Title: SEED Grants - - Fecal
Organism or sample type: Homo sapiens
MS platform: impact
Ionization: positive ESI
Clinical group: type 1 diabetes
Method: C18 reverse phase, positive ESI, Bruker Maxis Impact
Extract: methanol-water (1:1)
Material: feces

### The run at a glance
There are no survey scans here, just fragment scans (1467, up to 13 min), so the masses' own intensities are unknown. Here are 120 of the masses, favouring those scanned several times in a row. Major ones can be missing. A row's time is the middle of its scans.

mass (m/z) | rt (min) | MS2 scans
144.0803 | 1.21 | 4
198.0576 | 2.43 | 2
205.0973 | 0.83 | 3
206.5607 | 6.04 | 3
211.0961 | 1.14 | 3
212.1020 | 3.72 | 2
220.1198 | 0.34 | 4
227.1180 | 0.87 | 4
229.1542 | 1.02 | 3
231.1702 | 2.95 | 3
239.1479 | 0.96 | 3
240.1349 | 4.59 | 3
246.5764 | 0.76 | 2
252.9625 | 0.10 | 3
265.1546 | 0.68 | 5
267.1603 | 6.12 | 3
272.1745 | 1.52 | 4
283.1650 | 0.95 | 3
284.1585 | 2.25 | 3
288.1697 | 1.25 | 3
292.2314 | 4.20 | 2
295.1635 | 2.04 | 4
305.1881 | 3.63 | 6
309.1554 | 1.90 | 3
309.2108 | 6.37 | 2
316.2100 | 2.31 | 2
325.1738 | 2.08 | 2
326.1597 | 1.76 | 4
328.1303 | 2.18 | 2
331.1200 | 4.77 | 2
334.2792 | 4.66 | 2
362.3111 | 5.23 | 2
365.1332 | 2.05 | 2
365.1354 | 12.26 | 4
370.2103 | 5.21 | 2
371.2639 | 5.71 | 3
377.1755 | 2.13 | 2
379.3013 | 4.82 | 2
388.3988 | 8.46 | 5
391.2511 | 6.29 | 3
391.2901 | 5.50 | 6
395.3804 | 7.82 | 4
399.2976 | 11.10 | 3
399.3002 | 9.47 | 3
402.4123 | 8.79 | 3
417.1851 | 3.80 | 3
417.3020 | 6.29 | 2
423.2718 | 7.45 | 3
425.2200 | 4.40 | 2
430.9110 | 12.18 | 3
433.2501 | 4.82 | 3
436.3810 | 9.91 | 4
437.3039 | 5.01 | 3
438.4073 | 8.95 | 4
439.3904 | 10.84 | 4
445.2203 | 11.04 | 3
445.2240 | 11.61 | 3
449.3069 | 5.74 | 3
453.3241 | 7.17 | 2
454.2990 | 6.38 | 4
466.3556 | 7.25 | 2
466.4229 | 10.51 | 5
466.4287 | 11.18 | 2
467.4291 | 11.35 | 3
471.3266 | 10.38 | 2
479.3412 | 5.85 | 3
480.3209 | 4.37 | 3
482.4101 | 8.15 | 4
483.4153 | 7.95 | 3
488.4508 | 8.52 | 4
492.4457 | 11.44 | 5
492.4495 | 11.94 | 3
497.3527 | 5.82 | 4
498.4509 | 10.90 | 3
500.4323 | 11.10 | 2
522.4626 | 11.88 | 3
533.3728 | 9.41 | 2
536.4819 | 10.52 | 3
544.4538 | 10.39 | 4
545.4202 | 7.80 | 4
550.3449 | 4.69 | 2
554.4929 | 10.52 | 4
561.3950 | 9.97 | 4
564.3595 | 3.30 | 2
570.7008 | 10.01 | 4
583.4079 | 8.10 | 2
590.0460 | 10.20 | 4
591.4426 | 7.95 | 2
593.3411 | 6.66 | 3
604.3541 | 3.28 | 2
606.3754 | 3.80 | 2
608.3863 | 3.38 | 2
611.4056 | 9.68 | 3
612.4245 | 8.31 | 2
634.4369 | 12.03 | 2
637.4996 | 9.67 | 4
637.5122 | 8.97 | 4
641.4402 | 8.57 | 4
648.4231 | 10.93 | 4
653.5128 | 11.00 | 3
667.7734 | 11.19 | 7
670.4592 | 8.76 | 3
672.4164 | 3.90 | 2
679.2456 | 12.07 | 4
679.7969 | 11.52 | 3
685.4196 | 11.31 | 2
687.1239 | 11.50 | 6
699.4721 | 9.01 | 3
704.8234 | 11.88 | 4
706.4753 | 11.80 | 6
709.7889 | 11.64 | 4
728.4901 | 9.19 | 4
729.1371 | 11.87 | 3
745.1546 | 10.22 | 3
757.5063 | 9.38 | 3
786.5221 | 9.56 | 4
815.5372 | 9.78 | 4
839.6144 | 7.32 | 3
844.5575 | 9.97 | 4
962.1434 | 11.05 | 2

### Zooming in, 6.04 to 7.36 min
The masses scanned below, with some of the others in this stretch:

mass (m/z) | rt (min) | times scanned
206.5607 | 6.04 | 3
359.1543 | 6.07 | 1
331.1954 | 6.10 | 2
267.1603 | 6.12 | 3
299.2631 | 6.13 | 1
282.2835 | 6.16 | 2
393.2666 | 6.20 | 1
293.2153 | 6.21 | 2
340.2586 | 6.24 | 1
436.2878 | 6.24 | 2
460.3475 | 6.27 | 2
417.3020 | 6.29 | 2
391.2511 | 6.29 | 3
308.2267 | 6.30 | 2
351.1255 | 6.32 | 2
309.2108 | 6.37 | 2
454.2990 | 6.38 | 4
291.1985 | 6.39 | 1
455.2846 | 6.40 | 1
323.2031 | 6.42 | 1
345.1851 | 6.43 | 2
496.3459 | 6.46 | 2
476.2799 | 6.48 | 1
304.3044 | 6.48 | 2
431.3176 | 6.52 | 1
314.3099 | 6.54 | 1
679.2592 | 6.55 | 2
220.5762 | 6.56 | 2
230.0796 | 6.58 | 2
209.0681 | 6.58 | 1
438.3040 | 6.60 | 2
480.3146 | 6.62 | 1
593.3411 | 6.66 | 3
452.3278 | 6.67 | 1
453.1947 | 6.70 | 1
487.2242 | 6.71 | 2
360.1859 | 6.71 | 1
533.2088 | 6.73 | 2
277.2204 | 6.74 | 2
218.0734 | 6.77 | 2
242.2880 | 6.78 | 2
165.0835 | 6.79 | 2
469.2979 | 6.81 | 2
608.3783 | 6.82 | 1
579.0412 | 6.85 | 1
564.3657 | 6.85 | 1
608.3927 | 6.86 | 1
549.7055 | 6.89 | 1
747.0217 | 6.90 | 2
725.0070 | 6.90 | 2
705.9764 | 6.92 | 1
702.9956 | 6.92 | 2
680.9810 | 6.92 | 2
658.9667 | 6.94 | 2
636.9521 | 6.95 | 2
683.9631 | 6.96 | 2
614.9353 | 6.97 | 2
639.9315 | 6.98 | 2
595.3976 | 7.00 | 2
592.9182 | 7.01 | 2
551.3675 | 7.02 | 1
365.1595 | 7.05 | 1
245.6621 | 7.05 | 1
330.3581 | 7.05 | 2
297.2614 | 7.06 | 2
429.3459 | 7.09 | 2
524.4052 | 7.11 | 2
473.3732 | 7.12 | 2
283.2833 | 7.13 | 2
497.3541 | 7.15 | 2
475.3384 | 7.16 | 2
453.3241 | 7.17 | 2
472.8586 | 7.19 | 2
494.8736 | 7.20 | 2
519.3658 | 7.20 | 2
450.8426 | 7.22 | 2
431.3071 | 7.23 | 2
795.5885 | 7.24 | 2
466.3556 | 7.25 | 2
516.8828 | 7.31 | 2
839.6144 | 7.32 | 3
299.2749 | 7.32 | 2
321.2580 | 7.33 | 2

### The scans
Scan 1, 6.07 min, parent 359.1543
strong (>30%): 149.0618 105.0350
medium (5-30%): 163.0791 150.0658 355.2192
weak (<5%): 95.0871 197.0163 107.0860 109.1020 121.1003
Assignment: Ranked ion formulas (unconfirmed): C18H23N4O2S+ 0.23.

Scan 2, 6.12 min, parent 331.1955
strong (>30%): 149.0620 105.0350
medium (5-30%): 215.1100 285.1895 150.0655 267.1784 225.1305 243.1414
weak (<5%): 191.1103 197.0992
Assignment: Tentative composition C14H27N4O5+. This spectrum alone may not be enough to confirm it. Much of the strong signal is not assigned to this ion.

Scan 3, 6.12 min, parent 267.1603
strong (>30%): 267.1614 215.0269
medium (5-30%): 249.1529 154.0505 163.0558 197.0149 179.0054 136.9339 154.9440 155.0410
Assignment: Tentative composition C15H23O4+. A better scan would help confirm this. Much of the strong signal is not assigned to this ion.

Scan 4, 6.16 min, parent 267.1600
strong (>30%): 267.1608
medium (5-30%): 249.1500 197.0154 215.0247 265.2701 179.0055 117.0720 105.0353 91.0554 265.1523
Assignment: Likely formula C15H22O4 ([M+H]+, ion C15H23O4+).

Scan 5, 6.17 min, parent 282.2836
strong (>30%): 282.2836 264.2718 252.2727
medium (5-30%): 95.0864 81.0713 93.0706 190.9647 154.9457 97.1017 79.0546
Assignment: Precursor loses H2O to 264.2718, CH2O to 252.2727. By mass alone: 81.0713 C6H9+, 79.0546 C6H7+.

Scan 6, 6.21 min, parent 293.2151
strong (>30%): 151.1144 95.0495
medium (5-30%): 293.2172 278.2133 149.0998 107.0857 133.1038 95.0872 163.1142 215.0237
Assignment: By mass alone: 95.0872 C7H11+.

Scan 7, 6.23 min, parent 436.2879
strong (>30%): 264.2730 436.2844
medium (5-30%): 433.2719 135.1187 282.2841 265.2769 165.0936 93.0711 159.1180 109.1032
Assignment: By mass alone: 93.0711 C7H9+.

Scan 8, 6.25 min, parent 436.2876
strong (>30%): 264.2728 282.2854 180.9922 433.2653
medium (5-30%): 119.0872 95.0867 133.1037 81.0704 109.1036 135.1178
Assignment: By mass alone: 135.1178 C10H15+, 95.0867 C7H11+, 81.0704 C6H9+.

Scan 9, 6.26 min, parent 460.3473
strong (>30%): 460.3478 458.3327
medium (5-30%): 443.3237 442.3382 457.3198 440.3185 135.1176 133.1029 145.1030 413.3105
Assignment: Precursor loses NH3 to 443.3237, H2O to 442.3382. By mass alone: 135.1176 C10H15+.

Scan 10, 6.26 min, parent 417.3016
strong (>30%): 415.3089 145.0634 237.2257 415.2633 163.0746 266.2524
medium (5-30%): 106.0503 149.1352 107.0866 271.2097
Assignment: By mass alone: 107.0866 C8H11+.

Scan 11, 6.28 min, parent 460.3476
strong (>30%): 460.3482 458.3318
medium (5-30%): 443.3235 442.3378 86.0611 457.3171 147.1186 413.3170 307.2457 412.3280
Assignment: Precursor loses NH3 to 443.3235, H2O to 442.3378. By mass alone: 86.0611 C4H8NO+.

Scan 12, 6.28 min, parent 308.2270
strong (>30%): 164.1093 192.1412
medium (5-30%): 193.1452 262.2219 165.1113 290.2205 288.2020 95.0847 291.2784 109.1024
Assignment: Precursor loses CH2O2 to 262.2219.

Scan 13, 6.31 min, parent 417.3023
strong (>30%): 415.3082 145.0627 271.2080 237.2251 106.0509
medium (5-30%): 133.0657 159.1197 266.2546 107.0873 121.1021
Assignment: Tentative composition C26H41O4+. Much of the strong signal is not assigned to this ion.

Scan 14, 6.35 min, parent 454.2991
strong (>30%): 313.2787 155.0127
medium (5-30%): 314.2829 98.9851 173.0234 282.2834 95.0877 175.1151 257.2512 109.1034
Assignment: Tentative composition C21H45NO7P+.

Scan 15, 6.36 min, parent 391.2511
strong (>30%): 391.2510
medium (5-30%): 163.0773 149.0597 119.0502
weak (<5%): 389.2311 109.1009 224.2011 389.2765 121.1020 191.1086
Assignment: By mass alone: 121.1020 C9H13+.

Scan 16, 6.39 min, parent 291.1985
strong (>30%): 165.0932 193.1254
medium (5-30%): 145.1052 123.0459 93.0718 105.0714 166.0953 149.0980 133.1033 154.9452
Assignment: Tentative composition C18H27O3+. A better scan would help confirm this. Much of the strong signal is not assigned to this ion.

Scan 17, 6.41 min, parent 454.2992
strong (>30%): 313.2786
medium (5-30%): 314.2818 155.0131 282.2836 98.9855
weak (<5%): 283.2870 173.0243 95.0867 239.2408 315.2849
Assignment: The ion is C21H45NO7P+. Much of the strong signal is not assigned to this ion.

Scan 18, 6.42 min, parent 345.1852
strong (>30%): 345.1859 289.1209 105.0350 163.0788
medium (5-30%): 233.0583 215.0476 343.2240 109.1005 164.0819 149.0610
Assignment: Precursor loses C4H8 to 289.1209. Ranked ion formulas (unconfirmed): C16H29N2O4S+ 0.15.

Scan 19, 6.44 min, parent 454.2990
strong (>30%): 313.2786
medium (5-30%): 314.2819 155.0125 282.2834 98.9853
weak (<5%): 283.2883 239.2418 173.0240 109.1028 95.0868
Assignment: The ion is C21H45NO7P+. Much of the strong signal is not assigned to this ion.

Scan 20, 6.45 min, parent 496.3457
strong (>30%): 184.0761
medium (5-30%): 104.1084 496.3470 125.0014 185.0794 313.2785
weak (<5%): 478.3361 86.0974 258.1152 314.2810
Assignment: The ion is C24H51NO7P+.
Annotated peaks: m/z 184.0761 C12H10NO+ | m/z 125.0014 C2H6O4P+ | m/z 104.1084 C5H14NO+ | m/z 86.0974 C5H12N+

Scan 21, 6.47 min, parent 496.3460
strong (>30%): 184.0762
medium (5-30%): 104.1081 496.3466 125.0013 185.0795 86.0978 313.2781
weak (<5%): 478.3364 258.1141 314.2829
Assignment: The ion is C24H51NO7P+.
Annotated peaks: m/z 184.0762 C12H10NO+ | m/z 125.0013 C2H6O4P+ | m/z 104.1081 C5H14NO+ | m/z 86.0978 C5H12N+

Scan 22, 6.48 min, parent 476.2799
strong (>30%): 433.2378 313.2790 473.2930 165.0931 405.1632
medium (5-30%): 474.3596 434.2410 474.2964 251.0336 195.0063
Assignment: Unknown.

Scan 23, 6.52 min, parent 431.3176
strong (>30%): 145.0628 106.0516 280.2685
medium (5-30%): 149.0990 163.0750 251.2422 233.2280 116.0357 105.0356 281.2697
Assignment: Tentative composition C27H43O4+. A better scan would help confirm this. Much of the strong signal is not assigned to this ion.

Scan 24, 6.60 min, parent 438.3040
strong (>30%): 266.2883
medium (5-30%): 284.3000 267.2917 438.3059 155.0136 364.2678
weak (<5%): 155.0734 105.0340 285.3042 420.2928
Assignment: The ion is C21H45NO6P+.

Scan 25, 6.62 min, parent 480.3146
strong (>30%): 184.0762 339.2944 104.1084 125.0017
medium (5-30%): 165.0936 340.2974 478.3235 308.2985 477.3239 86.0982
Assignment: Precursor loses C2H8NO4P to 339.2944. By mass alone: 104.1084 C5H14NO+.

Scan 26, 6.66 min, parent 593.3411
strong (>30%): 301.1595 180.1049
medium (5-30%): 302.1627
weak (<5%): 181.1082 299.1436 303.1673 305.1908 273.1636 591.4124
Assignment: Tentative composition C33H45N4O6+. A better scan would help confirm this.
Ranked candidates for C33H44N4O6 [M+H]+: 0.24 Urobilinogen, CCC1=C(C)C(Cc2[nH]c(Cc3[nH]c(CC4NC(=O)C(C)=C4CC)c(C)c3CCC(=O)O)c(CCC(=O)O)c2C)NC1=O | 0.76 other
Annotated peaks: m/z 301.1595 C22H21O+ | m/z 299.1436 C22H19O+

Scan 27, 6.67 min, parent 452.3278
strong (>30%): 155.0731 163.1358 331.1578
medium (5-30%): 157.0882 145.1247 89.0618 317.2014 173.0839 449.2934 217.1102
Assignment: The ion is C22H46NO8+.

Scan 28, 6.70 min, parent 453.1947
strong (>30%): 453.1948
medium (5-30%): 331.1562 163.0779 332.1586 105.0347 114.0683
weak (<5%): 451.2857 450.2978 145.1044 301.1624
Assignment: Unassigned.

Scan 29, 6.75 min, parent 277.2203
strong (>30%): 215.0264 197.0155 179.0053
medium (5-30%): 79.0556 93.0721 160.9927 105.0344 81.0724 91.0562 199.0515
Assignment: By mass alone: 79.0556 C6H7+.

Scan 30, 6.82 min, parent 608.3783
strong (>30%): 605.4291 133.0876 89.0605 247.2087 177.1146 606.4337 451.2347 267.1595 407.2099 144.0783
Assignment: By mass alone: 89.0605 C4H9O2+.

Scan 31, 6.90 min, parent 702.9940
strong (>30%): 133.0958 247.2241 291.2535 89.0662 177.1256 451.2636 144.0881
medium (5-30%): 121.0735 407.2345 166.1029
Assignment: By mass alone: 133.0958 C5H13N2O2+.

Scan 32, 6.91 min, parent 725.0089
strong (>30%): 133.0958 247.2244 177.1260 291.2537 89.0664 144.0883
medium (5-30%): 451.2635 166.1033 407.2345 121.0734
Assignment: By mass alone: 133.0958 C5H13N2O2+.

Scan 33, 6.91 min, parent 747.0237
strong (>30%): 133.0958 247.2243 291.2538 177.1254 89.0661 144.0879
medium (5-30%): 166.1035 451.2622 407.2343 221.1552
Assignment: By mass alone: 133.0958 C5H13N2O2+.

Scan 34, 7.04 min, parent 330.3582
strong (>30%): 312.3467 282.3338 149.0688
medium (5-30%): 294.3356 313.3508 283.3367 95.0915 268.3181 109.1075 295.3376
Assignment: Precursor loses H2O to 312.3467, 2 H2O to 294.3356.

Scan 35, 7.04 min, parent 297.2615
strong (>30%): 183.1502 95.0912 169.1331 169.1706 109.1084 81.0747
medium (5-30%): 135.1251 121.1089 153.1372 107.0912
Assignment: Unassigned.

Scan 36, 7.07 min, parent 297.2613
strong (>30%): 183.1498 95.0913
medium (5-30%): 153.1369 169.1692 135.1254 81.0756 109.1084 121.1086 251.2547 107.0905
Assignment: Precursor loses CH2O2 to 251.2547. By mass alone: 169.1692 C10H21N2+.

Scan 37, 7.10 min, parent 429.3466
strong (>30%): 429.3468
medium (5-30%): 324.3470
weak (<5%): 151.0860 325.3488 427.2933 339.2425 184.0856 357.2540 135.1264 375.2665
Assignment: Ranked ion formulas (unconfirmed): C27H45N2O2+ 0.30.

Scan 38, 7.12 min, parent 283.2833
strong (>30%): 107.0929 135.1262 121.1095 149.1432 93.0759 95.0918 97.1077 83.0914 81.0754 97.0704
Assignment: Unknown.

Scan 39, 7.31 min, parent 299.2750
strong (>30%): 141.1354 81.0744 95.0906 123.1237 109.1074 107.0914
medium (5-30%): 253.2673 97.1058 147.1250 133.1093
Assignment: Precursor loses CH2O2 to 253.2673.

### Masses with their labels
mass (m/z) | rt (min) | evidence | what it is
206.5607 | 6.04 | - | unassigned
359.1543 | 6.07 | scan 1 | unassigned
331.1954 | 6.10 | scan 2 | tentatively C14H27N4O5+ (the spectrum may be mixed)
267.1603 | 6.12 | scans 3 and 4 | probably C15H22O4 [M+H]+
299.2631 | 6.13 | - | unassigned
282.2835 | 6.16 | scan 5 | unassigned
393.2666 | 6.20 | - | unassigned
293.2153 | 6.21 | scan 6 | unassigned
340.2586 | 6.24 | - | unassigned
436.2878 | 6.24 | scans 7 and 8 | unassigned
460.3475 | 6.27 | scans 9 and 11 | unassigned
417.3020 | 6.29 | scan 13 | tentatively C26H41O4+ (the spectrum may be mixed)
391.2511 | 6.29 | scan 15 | unassigned
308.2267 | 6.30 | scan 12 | unassigned
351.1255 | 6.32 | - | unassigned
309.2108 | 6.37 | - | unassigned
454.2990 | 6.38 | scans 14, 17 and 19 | tentatively C21H45NO7P+
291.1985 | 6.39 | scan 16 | tentatively C18H27O3+ (the spectrum may be mixed)
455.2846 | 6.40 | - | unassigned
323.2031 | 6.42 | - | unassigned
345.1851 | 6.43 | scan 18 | unassigned
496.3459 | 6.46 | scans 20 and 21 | C24H51NO7P+
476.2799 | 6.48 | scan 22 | unassigned
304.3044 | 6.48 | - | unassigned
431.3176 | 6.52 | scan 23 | tentatively C27H43O4+ (the spectrum may be mixed)
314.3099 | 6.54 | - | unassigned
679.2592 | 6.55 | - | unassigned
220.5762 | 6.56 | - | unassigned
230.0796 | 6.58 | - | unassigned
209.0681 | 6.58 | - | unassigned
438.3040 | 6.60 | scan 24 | probably C21H45NO6P+
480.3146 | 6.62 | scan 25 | unassigned
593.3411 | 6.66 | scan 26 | tentatively C33H45N4O6+
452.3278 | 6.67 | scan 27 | C22H46NO8+
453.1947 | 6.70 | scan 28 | unassigned
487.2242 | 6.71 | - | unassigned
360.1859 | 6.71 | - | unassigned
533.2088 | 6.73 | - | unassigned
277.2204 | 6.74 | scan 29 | unassigned
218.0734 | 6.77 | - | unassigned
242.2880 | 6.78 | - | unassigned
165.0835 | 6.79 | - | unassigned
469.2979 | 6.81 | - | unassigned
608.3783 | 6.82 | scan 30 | unassigned
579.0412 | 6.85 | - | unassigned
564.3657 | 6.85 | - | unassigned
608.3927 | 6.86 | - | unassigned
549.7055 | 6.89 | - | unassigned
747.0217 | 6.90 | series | likely a PEG-type polymer or detergent, one of a series 44.026 Da apart in neutral mass
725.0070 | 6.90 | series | likely a PEG-type polymer or detergent, one of a series 44.026 Da apart in neutral mass
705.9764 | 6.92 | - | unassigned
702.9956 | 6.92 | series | likely a PEG-type polymer or detergent, one of a series 44.026 Da apart in neutral mass
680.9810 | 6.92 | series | likely a PEG-type polymer or detergent, one of a series 44.026 Da apart in neutral mass
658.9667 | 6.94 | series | likely a PEG-type polymer or detergent, one of a series 44.026 Da apart in neutral mass
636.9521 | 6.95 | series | likely a PEG-type polymer or detergent, one of a series 44.026 Da apart in neutral mass
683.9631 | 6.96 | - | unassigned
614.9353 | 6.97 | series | likely a PEG-type polymer or detergent, one of a series 44.026 Da apart in neutral mass
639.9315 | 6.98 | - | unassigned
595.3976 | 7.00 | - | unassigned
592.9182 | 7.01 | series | likely a PEG-type polymer or detergent, one of a series 44.026 Da apart in neutral mass
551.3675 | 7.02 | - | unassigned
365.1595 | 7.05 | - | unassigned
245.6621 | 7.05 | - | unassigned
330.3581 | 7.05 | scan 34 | unassigned
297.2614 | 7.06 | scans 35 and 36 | unassigned
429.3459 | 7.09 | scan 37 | unassigned
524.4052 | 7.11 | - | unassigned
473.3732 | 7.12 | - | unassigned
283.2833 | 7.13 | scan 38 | unassigned
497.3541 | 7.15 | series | likely a PEG-type polymer or detergent, one of a series 44.026 Da apart in neutral mass
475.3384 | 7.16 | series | likely a PEG-type polymer or detergent, one of a series 44.026 Da apart in neutral mass
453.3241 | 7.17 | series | likely a PEG-type polymer or detergent, one of a series 44.026 Da apart in neutral mass
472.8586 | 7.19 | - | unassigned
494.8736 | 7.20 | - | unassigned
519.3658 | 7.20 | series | likely a PEG-type polymer or detergent, one of a series 44.026 Da apart in neutral mass
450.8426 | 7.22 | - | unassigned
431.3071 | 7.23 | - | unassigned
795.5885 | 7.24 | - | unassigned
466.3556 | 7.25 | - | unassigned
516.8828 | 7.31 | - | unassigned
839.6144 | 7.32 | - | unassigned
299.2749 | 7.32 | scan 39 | unassigned
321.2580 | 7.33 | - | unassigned